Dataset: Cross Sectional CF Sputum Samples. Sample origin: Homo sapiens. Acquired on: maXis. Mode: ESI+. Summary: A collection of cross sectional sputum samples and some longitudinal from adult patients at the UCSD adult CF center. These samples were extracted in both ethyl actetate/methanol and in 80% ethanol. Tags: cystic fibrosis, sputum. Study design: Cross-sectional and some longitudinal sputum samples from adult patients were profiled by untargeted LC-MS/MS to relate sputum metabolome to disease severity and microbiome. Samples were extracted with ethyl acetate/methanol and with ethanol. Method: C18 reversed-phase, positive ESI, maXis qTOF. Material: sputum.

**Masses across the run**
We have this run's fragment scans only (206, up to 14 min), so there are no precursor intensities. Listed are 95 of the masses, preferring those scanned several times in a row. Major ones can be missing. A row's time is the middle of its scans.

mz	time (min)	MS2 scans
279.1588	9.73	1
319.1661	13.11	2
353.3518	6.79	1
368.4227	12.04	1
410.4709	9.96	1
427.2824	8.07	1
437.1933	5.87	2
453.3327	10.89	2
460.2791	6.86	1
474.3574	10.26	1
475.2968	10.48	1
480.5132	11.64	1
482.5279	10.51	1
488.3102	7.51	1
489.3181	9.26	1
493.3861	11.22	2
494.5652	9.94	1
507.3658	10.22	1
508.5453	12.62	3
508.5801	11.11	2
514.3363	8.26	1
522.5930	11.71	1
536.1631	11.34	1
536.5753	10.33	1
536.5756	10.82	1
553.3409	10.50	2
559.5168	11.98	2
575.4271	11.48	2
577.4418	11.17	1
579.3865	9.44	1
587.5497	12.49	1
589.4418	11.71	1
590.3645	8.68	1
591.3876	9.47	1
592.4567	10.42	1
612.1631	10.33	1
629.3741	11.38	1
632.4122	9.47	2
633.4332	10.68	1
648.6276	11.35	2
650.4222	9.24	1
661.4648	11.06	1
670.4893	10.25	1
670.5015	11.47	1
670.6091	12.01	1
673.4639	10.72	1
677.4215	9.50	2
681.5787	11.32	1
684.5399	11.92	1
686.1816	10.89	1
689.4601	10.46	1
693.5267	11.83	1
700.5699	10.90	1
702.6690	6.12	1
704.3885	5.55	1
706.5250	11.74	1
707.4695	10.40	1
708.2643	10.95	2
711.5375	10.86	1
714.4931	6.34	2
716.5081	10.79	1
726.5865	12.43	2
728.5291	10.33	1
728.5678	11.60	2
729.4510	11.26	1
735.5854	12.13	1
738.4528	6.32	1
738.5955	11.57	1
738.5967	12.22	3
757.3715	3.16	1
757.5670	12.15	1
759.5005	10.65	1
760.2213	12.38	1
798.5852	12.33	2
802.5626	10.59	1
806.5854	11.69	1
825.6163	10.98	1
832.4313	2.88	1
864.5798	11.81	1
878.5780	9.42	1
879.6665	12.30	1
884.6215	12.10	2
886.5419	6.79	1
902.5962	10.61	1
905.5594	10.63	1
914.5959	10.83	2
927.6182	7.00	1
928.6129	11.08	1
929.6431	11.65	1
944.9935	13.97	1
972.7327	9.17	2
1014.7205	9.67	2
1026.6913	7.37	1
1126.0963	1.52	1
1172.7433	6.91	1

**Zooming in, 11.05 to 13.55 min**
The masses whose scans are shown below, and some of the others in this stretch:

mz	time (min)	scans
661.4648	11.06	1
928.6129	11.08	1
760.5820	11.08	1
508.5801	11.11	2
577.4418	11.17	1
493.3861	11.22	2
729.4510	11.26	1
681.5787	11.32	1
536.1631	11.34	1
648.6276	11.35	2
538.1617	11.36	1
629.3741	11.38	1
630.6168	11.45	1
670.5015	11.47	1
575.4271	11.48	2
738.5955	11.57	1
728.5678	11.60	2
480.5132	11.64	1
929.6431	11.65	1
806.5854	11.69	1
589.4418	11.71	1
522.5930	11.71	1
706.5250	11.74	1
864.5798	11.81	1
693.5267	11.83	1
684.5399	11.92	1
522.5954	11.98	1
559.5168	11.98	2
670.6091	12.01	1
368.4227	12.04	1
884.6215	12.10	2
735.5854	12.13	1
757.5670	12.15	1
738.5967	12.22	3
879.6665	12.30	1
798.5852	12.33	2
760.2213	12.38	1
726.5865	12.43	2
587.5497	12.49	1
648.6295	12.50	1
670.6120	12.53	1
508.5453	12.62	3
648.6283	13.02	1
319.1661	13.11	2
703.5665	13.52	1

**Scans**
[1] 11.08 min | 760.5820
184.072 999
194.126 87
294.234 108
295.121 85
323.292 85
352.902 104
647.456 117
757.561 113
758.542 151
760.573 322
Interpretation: Fragments are those of a phosphatidylcholine. Mass fits PC 34:1, C42H82NO8P, as [M+H]+.
Assigned peaks:
  184.072: C5H15NO4P+

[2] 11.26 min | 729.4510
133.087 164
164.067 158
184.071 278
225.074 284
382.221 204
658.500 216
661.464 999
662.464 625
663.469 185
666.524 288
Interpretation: Small ions: 133.087 C6H13O3+. Possible markers: 133.087 (polyethylene glycol unit).

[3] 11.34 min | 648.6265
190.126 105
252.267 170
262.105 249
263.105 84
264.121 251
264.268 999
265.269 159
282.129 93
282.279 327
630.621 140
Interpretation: Cer 18:1;O2/24:1, C42H81NO3, [M+H]+; ceramide by its class-specific fragments. Double-bond positions are not determined.
Assigned peaks:
  252.267: C17H34N+
  264.268: C18H34N+
  282.279: C18H36NO+
  630.621: C42H80NO2+ (H2O lost)

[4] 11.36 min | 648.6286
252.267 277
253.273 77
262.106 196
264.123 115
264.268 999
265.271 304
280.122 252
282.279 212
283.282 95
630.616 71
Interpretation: Level 3: Cer 18:1;O2/24:1 | C42H81NO3 | [M+H]+.
Assigned peaks:
  252.267: C17H34N+
  264.268: C18H34N+
  282.279: C18H36NO+
  630.616: C42H80NO2+ (H2O lost)

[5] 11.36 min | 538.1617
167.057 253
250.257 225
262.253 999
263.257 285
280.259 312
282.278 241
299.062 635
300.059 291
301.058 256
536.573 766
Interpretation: No annotation.

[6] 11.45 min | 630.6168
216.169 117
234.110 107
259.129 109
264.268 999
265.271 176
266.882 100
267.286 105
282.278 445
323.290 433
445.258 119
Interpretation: ceramide; Cer 18:1;O2/24:1; C42H81NO3; [M+H-H2O]+.
Assigned peaks:
  264.268: C18H34N+
  282.278: C18H36NO+

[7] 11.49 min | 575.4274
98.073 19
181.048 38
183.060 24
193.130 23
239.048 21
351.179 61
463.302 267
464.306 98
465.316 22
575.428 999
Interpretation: Tentative composition C33H60NaO6+. (p = 0.72).
Assigned peaks:
  181.048: C9H9O4+
  351.179: C17H28NaO6+
  463.302: C25H44NaO6+
  465.316: C25H46NaO6+
  575.428: precursor

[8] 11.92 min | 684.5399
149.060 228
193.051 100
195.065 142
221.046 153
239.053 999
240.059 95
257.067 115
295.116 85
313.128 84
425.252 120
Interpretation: Tentative composition C39H74NO8+. (p = 0.58).
Assigned peaks:
  149.060: C9H9O2+
  193.051: C10H9O4+
  195.065: C10H11O4+
  221.046: C11H9O5+
  239.053: C11H11O6+
  257.067: C11H13O7+
  295.116: C15H19O6+
  313.128: C15H21O7+

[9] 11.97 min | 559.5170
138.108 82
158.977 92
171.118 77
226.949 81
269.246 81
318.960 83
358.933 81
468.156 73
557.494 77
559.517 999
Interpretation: Tentative composition C34H68N2NaO2+. Another ion of the same compound would help confirm this.

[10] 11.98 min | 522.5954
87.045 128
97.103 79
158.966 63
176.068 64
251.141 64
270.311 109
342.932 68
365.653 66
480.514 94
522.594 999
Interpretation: Tentative composition C36H76N+.

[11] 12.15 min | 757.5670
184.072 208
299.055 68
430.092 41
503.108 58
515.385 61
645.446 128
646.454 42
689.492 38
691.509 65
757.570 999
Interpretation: Unknown.

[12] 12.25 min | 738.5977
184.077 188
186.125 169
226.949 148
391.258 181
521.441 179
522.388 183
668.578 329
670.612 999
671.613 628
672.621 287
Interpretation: No confident match or formula.

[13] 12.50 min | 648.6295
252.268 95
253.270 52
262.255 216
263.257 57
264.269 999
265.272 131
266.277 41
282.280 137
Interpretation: Fragments are those of a ceramide. Mass fits Cer 18:1;O2/24:1, C42H81NO3, as [M+H]+.
Assigned peaks:
  252.268: C17H34N+
  262.255: C18H32N+
  264.269: C18H34N+
  282.280: C18H36NO+

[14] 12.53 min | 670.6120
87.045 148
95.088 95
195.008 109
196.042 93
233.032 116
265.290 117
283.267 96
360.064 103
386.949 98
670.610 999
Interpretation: Appears at about the same time as scan 13, and the two masses fit one molecule, C42H81NO3, as [M+H]+ there and [M+Na]+ here. The ion is then C42H81NNaO3+.

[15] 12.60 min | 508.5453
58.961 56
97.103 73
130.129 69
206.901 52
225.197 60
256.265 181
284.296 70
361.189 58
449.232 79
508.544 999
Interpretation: Tentative composition C34H70NO+.

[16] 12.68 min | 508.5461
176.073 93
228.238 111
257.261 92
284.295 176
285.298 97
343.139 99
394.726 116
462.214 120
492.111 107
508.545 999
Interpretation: Tentative composition C34H70NO+.

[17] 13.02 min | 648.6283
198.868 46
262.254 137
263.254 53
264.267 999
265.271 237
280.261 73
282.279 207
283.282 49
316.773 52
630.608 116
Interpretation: Fragments are those of a ceramide. Mass fits Cer 18:1;O2/24:1, C42H81NO3, as [M+H]+.
Assigned peaks:
  262.254: C18H32N+
  264.267: C18H34N+
  282.279: C18H36NO+

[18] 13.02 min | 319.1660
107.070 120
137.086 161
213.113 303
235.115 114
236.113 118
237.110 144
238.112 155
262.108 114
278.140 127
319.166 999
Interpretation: Small ions: 107.070 C4H11O3+.

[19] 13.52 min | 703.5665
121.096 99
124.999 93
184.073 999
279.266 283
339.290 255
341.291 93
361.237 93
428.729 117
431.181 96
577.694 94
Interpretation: Small ions: 121.096 C4H13N2O2+.

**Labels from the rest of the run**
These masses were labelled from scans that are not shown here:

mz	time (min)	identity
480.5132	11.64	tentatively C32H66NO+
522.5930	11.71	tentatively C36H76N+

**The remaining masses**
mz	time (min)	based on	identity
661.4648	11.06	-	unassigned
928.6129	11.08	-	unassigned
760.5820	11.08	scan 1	PC 34:1, C42H82NO8P [M+H]+
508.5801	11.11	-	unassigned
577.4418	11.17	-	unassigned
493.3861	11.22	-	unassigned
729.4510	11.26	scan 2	unassigned
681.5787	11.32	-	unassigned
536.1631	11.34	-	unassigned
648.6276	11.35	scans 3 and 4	Cer 18:1;O2/24:1, C42H81NO3 [M+H]+
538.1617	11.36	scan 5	unassigned
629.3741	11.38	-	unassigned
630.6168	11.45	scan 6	Cer 18:1;O2/24:1, C42H81NO3 [M+H-H2O]+
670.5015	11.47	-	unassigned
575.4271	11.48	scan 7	tentatively C33H60NaO6+
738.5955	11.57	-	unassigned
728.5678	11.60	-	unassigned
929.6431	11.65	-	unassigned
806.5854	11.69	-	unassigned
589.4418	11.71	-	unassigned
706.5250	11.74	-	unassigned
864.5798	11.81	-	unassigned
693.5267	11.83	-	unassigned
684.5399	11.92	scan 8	tentatively C39H74NO8+
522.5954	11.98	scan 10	tentatively C36H76N+
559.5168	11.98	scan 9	tentatively C34H68N2NaO2+
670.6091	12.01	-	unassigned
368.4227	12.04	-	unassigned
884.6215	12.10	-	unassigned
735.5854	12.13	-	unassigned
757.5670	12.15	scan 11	unassigned
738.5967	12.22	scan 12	unassigned
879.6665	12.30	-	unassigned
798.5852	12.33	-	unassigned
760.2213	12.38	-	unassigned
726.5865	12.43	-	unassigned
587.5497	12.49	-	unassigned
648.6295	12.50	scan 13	Cer 18:1;O2/24:1, C42H81NO3 [M+H]+
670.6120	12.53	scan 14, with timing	probably [M+Na]+ of the molecule that gives 648.6295 (Cer 18:1;O2/24:1)
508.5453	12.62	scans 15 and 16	tentatively C34H70NO+
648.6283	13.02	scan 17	Cer 18:1;O2/24:1, C42H81NO3 [M+H]+
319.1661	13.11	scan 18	unassigned
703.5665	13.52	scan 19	unassigned

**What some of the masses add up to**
- At 12.50 min, 2 masses probably come from one molecule, Cer 18:1;O2/24:1 (C42H81NO3): 648.6295 [M+H]+ and 670.6120 [M+Na]+.